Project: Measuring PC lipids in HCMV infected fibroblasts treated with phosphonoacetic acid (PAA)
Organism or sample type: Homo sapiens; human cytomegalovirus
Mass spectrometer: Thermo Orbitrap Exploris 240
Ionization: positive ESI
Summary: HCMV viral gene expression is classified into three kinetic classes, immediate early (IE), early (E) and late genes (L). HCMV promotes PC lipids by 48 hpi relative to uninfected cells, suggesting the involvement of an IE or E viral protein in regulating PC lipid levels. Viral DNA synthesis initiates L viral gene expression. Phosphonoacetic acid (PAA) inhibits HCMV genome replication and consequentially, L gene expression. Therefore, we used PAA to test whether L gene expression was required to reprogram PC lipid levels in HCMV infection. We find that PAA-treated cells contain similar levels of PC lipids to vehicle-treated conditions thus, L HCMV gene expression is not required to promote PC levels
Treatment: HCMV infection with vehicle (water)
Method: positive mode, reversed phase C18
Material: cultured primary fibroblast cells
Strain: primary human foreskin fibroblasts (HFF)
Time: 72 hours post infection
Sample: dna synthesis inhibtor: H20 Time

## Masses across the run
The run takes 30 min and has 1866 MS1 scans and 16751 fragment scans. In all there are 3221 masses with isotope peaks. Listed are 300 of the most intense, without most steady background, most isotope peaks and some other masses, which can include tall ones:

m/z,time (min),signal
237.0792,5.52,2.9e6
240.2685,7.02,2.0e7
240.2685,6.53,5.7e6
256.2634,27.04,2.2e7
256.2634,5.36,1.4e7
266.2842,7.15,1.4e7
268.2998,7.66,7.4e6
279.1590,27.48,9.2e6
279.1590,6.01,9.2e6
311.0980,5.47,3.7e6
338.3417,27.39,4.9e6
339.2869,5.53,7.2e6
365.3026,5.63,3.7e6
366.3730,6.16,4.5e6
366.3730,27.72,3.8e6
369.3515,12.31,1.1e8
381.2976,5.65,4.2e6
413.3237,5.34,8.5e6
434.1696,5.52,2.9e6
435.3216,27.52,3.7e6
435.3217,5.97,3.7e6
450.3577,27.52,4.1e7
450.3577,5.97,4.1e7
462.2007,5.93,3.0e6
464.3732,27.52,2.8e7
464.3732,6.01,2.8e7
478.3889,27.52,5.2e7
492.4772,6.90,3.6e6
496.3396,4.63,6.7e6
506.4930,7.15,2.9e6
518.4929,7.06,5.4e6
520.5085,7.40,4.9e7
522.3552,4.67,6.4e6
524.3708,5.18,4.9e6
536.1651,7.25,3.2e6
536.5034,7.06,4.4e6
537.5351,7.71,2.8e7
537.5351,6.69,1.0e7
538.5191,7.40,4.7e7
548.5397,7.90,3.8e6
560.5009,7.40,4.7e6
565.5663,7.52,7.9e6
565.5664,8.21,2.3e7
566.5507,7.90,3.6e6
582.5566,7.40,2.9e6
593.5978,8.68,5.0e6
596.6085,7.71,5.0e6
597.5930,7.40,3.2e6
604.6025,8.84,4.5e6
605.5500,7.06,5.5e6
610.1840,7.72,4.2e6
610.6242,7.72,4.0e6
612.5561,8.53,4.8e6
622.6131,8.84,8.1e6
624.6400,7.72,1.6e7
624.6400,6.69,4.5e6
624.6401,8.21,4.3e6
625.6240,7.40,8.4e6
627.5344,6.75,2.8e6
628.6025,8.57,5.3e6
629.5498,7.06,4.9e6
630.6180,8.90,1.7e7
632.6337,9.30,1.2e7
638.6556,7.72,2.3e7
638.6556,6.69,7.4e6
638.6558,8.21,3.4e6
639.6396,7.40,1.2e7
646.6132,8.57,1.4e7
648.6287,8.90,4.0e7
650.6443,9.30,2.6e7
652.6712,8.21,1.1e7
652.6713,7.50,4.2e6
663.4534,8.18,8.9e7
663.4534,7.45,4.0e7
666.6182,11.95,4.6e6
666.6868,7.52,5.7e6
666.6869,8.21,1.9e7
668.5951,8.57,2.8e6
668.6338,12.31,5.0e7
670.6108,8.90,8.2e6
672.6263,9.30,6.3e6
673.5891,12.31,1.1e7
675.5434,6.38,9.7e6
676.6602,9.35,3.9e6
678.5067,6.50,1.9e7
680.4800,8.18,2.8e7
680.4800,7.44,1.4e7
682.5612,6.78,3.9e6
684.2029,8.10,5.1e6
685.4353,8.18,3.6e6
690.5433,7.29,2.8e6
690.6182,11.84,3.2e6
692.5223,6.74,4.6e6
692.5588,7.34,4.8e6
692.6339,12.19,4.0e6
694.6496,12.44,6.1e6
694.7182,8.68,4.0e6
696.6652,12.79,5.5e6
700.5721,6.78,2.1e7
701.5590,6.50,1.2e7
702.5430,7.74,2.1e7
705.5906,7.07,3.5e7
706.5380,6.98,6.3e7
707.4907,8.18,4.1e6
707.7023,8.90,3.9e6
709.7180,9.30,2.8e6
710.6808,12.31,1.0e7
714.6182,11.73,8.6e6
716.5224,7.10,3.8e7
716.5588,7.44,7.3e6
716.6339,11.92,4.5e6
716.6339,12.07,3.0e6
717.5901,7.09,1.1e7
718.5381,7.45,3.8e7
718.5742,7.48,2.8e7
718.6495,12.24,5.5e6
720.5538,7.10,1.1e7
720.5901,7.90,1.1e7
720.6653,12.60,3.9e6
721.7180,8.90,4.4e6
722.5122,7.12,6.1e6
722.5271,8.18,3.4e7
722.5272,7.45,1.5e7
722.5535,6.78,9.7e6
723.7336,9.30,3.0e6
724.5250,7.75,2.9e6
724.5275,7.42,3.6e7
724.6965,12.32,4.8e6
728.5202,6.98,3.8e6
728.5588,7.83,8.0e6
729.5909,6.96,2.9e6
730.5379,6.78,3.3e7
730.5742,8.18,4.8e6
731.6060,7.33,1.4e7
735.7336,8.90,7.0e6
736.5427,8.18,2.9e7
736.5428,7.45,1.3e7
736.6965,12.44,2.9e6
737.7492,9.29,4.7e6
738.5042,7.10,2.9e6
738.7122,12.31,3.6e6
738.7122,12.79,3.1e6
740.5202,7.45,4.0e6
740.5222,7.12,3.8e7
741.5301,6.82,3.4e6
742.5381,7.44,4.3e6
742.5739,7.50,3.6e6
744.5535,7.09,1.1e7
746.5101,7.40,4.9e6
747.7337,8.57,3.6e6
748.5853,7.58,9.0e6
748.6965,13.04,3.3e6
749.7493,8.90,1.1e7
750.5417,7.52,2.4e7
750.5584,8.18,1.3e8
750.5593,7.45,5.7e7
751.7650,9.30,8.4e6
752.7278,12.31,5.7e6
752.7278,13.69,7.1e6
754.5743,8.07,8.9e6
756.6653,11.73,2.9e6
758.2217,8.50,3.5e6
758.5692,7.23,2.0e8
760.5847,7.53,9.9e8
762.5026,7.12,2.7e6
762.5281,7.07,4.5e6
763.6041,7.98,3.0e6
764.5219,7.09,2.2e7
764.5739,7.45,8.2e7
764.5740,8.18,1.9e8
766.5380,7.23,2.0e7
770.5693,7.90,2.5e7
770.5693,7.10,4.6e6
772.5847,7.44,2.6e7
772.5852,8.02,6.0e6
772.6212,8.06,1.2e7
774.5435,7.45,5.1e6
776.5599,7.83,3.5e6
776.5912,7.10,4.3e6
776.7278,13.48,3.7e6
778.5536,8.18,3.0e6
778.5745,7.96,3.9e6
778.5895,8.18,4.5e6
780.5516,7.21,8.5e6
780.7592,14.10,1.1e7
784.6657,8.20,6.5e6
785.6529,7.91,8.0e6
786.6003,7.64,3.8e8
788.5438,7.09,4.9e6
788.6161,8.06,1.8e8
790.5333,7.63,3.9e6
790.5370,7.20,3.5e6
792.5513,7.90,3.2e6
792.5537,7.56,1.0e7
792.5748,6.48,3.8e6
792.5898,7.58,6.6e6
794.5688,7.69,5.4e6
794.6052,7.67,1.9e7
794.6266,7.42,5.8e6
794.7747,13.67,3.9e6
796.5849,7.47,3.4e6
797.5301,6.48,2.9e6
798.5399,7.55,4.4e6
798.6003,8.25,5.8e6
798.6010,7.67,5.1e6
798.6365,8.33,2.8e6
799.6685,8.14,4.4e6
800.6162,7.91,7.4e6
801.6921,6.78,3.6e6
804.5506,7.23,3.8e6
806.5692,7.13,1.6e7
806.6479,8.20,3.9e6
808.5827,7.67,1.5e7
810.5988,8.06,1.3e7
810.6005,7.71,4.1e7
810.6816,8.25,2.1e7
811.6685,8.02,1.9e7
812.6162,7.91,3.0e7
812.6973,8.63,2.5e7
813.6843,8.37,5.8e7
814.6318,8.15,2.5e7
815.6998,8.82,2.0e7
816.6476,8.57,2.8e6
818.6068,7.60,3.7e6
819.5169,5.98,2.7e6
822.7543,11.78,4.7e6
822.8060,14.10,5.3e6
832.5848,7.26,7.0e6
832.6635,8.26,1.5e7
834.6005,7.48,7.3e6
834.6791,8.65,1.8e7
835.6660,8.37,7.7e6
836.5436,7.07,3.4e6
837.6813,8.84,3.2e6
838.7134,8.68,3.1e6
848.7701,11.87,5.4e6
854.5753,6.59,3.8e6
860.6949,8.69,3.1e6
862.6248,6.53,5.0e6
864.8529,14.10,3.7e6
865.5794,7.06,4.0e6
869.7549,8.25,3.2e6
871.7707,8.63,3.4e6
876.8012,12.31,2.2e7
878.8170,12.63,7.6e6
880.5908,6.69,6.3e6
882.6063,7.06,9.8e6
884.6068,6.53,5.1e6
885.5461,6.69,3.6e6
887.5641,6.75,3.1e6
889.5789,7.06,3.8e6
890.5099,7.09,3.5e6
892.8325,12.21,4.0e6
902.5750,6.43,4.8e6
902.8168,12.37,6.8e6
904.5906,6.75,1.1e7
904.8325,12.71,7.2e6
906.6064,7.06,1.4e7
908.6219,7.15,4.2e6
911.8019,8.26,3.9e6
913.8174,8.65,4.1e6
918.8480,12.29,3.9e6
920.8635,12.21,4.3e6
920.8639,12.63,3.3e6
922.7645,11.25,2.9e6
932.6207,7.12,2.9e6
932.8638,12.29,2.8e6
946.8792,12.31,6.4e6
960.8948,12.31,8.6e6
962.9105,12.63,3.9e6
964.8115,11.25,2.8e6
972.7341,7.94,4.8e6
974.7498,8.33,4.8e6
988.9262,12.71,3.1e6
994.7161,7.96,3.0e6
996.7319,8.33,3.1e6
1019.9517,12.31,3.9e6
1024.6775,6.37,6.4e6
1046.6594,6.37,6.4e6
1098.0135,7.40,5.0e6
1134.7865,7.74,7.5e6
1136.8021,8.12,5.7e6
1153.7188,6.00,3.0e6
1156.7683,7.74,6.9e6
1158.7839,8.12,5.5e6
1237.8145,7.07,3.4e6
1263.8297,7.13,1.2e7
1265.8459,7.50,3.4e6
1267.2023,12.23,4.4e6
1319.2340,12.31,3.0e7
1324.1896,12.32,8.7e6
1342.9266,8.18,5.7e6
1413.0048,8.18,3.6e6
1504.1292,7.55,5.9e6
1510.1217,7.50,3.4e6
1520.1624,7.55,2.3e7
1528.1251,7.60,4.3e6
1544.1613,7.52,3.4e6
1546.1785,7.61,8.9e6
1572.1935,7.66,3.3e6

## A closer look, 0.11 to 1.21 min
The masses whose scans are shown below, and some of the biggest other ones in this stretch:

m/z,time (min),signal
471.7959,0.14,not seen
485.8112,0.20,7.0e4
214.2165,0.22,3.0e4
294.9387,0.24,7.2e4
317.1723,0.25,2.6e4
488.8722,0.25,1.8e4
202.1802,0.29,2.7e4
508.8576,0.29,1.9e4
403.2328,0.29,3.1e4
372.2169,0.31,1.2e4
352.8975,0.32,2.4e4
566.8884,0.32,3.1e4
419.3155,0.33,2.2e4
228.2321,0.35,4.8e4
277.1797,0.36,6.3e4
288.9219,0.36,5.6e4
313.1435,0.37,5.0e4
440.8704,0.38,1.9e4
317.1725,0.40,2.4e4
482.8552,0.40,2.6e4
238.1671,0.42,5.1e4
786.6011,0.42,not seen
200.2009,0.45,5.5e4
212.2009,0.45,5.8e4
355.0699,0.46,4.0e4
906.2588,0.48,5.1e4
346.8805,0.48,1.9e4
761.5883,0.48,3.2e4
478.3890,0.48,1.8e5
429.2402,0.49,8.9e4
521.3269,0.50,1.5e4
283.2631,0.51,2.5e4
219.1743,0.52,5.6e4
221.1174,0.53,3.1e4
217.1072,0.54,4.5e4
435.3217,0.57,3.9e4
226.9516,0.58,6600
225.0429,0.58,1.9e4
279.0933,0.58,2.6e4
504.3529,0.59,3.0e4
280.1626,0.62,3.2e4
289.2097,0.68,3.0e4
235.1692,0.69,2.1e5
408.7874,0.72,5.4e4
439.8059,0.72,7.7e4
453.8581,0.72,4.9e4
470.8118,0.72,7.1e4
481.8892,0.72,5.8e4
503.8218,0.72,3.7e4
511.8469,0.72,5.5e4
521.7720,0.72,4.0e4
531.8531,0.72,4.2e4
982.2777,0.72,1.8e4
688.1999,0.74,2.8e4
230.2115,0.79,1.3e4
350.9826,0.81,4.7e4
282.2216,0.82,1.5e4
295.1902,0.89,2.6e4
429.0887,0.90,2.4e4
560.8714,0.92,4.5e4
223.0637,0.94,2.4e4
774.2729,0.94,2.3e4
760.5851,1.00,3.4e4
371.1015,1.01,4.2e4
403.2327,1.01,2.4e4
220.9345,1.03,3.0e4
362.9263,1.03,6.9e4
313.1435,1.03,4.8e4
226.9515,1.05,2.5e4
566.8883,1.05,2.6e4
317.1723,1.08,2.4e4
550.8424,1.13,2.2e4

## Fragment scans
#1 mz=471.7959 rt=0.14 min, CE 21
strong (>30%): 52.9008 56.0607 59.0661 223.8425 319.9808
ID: Reads as inorganic or metal-containing ion.

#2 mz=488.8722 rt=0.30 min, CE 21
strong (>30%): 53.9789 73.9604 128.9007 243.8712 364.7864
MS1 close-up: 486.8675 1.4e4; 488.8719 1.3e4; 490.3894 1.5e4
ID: Reads as inorganic or metal-containing ion.

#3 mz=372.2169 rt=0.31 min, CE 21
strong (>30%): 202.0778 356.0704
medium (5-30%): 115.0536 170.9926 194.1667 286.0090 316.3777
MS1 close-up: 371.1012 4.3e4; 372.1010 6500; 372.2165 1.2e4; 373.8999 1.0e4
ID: Best ion formula, uncertain: C22H30NO4+.
Peak assignments: 115.0536: C9H7+; 202.0778: C16H10+•

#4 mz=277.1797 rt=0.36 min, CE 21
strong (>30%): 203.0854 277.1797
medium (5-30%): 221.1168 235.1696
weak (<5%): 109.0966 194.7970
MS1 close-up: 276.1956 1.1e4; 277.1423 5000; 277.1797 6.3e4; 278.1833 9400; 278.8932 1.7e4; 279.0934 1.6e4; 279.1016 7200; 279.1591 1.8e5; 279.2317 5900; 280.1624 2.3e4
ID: Best ion formula, uncertain: C17H25O3+. A better scan would help confirm this.

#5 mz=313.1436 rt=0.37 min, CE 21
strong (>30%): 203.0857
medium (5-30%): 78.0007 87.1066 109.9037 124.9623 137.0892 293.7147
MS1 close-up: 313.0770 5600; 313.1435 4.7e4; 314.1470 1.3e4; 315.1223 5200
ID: Best ion formula, uncertain: C19H21O4+.
Peak assignments: 203.0857: C16H11+

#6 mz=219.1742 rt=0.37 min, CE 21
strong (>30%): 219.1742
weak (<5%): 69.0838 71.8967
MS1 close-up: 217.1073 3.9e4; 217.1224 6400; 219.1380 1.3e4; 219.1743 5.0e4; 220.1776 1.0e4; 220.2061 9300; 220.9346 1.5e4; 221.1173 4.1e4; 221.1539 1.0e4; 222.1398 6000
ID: Ion formula C15H23O+; adduct and structure open. A better scan would help confirm this.

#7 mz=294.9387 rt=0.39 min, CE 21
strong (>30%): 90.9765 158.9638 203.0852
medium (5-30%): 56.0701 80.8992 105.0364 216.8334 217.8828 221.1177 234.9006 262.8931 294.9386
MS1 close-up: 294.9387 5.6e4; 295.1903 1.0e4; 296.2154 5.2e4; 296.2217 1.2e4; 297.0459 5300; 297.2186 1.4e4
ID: Reads as salt cluster ion.

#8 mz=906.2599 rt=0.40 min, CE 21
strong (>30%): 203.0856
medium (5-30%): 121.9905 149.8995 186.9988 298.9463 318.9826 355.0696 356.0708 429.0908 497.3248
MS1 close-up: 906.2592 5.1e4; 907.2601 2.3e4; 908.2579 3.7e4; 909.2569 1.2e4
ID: Reads as siloxane background ion. A better scan would help confirm this.

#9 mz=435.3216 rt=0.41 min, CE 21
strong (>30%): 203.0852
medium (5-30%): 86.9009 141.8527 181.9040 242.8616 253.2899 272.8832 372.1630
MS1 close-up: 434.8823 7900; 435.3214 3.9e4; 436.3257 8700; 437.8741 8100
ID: Ranked ion formulas (unconfirmed): C25H43N2O4+ 0.41.

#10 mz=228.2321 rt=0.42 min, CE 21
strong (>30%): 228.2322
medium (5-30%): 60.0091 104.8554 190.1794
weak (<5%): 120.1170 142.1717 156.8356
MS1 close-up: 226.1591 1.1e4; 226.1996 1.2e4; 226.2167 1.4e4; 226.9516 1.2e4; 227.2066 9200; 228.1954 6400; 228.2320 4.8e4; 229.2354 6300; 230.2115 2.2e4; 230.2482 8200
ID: Best ion formula, uncertain: C14H30NO+. A better scan would help confirm this.

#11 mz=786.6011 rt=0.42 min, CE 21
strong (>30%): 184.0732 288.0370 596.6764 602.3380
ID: Best ion formula, uncertain: C44H85NO8P+.

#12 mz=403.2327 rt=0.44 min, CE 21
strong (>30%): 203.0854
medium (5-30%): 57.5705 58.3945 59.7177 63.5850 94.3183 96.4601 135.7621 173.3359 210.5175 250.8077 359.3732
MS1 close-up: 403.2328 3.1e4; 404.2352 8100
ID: Best ion formula, uncertain: C20H35O8+. Much of the strong signal is not assigned to this ion.

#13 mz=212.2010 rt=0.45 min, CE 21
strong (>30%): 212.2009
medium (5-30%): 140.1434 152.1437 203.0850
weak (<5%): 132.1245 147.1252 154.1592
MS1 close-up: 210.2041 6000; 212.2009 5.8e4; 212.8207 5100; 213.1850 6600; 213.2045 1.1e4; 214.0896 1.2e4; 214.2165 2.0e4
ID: Ion formula C13H26NO+; adduct and structure open.
Peak assignments: 140.1434: C9H18N+ loss of C4H8O; 152.1437: C10H18N+ loss of C3H8O; 154.1592: C10H20N+ loss of C3H6O; 212.2009: C13H26NO+ precursor

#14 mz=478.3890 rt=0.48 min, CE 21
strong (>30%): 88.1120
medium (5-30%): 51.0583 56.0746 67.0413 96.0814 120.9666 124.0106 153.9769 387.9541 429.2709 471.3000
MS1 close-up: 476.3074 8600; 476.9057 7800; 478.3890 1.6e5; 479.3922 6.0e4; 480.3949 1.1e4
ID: Best ion formula, uncertain: C29H52NO4+. Much of the strong signal is not assigned to this ion.

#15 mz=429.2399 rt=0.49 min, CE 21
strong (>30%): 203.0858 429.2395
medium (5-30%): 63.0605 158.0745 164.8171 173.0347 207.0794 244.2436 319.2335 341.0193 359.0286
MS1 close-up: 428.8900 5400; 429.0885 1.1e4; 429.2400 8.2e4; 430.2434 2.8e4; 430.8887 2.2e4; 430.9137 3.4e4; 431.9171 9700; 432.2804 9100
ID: Reads as siloxane background ion. A better scan would help confirm this.

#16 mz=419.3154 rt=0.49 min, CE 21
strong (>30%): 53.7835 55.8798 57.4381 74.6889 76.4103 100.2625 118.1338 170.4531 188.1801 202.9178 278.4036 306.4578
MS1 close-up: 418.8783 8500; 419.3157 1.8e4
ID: Best ion formula, uncertain: C26H43O4+. A better scan would help confirm this. Much of the strong signal is not assigned to this ion.

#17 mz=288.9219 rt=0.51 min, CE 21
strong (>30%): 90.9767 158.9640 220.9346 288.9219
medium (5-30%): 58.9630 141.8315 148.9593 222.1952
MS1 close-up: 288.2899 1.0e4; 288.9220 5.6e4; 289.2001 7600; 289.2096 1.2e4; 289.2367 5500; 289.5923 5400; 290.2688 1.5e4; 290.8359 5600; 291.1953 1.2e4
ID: Reads as inorganic or metal-containing ion. A better scan would help confirm this.

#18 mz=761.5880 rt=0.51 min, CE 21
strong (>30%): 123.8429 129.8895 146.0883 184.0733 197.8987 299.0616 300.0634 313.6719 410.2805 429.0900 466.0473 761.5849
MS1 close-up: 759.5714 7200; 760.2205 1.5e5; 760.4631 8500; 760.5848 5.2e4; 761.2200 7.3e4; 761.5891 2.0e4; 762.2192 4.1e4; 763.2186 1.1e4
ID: Best ion formula, uncertain: C42H83NO8P+. What was isolated is the M+1 isotope of that ion. The spectrum may be mixed.

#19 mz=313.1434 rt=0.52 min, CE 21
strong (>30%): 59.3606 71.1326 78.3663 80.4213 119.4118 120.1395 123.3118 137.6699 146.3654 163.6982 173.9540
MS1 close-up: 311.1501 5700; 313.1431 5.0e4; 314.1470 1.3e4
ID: Best ion formula, uncertain: C19H21O4+. A better scan would help confirm this. Much of the strong signal is not assigned to this ion.

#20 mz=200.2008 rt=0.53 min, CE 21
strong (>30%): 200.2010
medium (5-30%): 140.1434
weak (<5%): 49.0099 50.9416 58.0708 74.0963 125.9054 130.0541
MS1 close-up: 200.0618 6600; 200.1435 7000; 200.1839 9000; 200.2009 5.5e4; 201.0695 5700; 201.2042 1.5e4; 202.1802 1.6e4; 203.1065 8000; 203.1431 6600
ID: Ion formula C12H26NO+; adduct and structure open.
Peak assignments: 74.0963: C4H12N+ loss of C8H14O; 140.1434: C9H18N+ loss of C3H8O; 200.2010: C12H26NO+ precursor

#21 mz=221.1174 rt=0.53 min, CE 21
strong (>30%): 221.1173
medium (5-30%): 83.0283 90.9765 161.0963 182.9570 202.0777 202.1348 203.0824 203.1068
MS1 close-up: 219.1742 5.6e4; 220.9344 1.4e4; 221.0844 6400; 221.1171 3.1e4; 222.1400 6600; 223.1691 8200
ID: Best ion formula, uncertain: C13H17O3+. Possibly formed in the source.

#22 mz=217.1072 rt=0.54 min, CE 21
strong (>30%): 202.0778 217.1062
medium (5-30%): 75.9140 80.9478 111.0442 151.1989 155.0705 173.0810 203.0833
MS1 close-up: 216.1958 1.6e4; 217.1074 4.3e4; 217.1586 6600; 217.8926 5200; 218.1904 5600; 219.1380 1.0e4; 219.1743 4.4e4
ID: Best ion formula, uncertain: C10H17O5+. This spectrum alone may not be enough to confirm it.

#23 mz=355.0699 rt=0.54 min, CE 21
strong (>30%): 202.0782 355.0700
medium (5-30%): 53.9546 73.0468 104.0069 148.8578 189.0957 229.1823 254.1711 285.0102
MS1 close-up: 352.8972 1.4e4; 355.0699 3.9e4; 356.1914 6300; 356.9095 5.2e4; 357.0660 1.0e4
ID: Reads as siloxane background ion. A better scan would help confirm this.

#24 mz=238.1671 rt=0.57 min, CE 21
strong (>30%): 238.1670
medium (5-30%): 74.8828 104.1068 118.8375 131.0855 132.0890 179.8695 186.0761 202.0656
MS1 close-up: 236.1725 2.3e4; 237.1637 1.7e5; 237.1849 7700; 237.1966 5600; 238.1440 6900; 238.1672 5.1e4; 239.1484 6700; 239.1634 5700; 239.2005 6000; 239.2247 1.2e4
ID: Unknown.

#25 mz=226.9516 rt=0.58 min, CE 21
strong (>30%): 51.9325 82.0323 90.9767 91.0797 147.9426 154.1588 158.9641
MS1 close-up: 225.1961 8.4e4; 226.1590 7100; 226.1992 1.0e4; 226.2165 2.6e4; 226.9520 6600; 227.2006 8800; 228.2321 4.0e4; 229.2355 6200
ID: Reads as salt cluster ion. A better scan would help confirm this. The spectrum may be mixed.

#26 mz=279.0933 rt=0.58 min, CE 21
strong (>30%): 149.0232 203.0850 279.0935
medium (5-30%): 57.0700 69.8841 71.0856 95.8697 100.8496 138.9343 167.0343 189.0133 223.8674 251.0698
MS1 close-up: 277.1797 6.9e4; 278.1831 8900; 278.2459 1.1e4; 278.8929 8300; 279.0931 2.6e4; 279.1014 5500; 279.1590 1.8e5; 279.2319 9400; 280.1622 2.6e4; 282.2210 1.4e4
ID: Unknown. The spectrum may be mixed.

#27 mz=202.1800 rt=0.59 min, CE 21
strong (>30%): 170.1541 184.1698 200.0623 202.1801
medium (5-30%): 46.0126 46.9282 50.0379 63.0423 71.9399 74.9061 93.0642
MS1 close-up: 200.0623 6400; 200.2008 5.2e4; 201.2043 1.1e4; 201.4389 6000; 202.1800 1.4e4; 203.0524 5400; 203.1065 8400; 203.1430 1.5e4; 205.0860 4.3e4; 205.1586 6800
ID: Likely formula C11H23NO2 ([M+H]+, ion C11H24NO2+).

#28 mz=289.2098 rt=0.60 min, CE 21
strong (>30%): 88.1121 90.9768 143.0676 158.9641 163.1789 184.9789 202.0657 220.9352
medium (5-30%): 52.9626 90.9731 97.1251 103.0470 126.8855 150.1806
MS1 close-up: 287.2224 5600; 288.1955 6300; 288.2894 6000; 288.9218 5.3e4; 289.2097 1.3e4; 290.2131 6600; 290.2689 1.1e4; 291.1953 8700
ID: Reads as inorganic or metal-containing ion. A better scan would help confirm this. The spectrum may be mixed.

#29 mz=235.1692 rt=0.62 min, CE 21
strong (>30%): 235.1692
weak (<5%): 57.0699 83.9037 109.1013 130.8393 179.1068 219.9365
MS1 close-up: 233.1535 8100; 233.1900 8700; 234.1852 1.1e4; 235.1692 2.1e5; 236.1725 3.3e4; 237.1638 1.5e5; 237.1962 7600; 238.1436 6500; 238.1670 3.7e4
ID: Ion formula C15H23O2+; adduct and structure open.
Candidates for C15H22O2 [M+H]+, with the chance of each: 3,5-Di-tert-butylsalicylaldehyde, CC(C)(C)c1cc(C=O)c(O)c(C(C)(C)C)c1 0.14; 3,5-Ditert-butyl-4-hydroxybenzaldehyde, CC(C)(C)c1cc(C=O)cc(C(C)(C)C)c1O 0.06; butan-2-yl 4-tert-butylbenzoate, CCC(C)OC(=O)c1ccc(C(C)(C)C)cc1 0.05; 2-methylpropyl 4-butylbenzoate, CCCCc1ccc(C(=O)OCC(C)C)cc1 0.04; none of these 0.71
Peak assignments: 57.0699: C4H9+ loss of C11H14O2; 109.1013: C8H13+ loss of C7H10O2; 179.1068: C11H15O2+ loss of C4H8; 235.1692: C15H23O2+ precursor

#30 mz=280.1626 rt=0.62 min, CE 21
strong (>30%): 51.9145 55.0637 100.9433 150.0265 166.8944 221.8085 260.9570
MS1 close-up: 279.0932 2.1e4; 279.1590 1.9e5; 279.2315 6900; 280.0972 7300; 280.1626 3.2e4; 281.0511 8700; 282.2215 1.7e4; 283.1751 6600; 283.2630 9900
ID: Best ion formula, uncertain: C16H23O4+. What was isolated is the M+1 isotope of that ion.

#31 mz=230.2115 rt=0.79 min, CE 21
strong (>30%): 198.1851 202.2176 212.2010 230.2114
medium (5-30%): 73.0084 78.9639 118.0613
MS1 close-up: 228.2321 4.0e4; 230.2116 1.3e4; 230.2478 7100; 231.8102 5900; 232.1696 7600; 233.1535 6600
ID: Ion formula C13H28NO2+; adduct and structure open.
Peak assignments: 198.1851: C12H24NO+ loss of CH4O; 212.2010: C13H26NO+ loss of H2O; 230.2114: C13H28NO2+ precursor

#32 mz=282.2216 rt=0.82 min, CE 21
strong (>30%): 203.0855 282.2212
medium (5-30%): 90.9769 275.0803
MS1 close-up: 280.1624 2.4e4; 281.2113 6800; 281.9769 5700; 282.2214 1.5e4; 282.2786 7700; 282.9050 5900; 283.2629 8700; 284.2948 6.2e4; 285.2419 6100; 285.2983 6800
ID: Best ion formula, uncertain: C20H28N+. Much of the strong signal is not assigned to this ion. The spectrum may be mixed.

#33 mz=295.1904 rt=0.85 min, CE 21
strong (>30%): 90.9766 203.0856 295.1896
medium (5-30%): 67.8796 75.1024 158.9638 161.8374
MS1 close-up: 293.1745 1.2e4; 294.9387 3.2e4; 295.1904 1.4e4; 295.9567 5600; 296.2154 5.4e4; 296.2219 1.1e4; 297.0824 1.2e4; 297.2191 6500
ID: Best ion formula, uncertain: C17H27O4+. This ion alone may not settle the call. Much of the strong signal is not assigned to this ion. The spectrum may be mixed.

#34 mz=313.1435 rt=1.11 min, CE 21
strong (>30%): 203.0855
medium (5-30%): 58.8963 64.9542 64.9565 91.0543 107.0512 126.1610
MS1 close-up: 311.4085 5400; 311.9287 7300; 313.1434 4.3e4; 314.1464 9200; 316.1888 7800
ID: Best ion formula, uncertain: C19H21O4+.
Candidates for C19H20O4 [M+H]+, with the chance of each: 1-(4-hydroxy-3,5-dimethoxyphenyl)-5-phenylpent-1-en-3-one, COc1cc(C=CC(=O)CCc2ccccc2)cc(OC)c1O 0.12; none of these 0.88
Peak assignments: 91.0543: C7H7+; 203.0855: C16H11+

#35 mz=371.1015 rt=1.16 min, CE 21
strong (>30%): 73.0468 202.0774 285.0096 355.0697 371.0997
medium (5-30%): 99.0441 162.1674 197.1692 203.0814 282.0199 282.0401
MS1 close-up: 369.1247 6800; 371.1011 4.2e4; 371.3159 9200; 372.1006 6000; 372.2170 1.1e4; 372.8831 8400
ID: Reads as siloxane background ion. A better scan would help confirm this.

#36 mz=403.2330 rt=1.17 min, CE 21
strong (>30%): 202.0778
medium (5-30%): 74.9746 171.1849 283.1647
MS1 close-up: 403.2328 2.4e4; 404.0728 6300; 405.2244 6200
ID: Best ion formula, uncertain: C20H35O8+. A better scan would help confirm this.
Peak assignments: 202.0778: C16H10+•

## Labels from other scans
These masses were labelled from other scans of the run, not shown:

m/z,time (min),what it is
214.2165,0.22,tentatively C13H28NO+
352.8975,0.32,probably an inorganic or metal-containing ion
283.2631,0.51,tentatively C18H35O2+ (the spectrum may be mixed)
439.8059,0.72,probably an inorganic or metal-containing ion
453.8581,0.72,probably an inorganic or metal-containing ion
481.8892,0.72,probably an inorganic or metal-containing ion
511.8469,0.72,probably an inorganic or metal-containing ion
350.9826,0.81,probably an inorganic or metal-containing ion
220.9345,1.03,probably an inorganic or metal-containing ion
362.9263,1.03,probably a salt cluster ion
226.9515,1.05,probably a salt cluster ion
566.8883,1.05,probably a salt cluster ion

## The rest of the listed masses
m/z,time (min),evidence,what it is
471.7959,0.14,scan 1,"probably an inorganic or metal-containing ion (not in the survey scan, so doubtful)"
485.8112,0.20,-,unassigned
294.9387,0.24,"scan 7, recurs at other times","probably a salt cluster ion (perhaps background, or a peak's tail)"
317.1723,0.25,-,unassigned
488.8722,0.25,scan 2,probably an inorganic or metal-containing ion
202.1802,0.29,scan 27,probably C11H23NO2 [M+H]+
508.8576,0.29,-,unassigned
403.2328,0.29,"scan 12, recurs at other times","tentatively C20H35O8+ (the spectrum may be mixed) (perhaps background, or a peak's tail)"
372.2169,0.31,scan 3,tentatively C22H30NO4+
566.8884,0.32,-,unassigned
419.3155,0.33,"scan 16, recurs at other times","tentatively C26H43O4+ (the spectrum may be mixed) (perhaps background, or a peak's tail)"
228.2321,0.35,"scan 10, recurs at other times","tentatively C14H30NO+ (perhaps background, or a peak's tail)"
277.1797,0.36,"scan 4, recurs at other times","tentatively C17H25O3+ (perhaps background, or a peak's tail)"
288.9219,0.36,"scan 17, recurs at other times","probably an inorganic or metal-containing ion (perhaps background, or a peak's tail)"
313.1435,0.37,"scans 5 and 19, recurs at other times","tentatively C19H21O4+ (perhaps background, or a peak's tail)"
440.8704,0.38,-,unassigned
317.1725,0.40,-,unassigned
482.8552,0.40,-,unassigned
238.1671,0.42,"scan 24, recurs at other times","unassigned (perhaps background, or a peak's tail)"
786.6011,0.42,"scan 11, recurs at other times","tentatively C44H85NO8P+ (not in the survey scan, so doubtful) (perhaps background, or a peak's tail)"
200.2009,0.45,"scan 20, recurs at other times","C12H26NO+ (perhaps background, or a peak's tail)"
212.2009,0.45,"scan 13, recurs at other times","C13H26NO+ (perhaps background, or a peak's tail)"
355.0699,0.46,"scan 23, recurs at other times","probably a siloxane background ion (perhaps background, or a peak's tail)"
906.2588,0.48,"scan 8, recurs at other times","probably a siloxane background ion (perhaps background, or a peak's tail)"
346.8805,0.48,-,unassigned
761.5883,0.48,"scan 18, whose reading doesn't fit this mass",unassigned
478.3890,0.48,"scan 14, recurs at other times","tentatively C29H52NO4+ (the spectrum may be mixed) (perhaps background, or a peak's tail)"
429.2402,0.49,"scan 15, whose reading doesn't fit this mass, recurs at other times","unassigned (perhaps background, or a peak's tail)"
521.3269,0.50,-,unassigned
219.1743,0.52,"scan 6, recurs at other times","probably C15H23O+ (perhaps background, or a peak's tail)"
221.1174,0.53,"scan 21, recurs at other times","tentatively C13H17O3+ (perhaps background, or a peak's tail)"
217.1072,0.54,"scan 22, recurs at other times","tentatively C10H17O5+ (perhaps background, or a peak's tail)"
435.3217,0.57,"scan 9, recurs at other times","unassigned (perhaps background, or a peak's tail)"
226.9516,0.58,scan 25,probably a salt cluster ion
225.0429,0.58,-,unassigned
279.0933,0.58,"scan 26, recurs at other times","unassigned (perhaps background, or a peak's tail)"
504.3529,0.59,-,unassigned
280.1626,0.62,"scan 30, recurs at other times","perhaps an isotope peak of C16H23O4+ (perhaps background, or a peak's tail)"
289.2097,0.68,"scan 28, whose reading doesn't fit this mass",unassigned
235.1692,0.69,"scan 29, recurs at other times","C15H23O2+ (perhaps background, or a peak's tail)"
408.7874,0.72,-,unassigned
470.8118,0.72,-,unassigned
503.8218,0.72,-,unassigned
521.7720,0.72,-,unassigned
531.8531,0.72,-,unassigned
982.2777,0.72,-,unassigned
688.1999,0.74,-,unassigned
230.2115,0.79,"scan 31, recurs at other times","C13H28NO2+ (perhaps background, or a peak's tail)"
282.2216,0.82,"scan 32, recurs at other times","tentatively C20H28N+ (the spectrum may be mixed) (perhaps background, or a peak's tail)"
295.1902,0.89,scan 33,tentatively C17H27O4+ (the spectrum may be mixed)
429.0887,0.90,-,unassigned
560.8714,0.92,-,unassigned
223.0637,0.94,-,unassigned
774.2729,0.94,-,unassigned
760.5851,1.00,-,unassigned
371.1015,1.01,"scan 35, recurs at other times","probably a siloxane background ion (perhaps background, or a peak's tail)"
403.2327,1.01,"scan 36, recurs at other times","tentatively C20H35O8+ (perhaps background, or a peak's tail)"
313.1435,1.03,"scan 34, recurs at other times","tentatively C19H21O4+ (perhaps background, or a peak's tail)"
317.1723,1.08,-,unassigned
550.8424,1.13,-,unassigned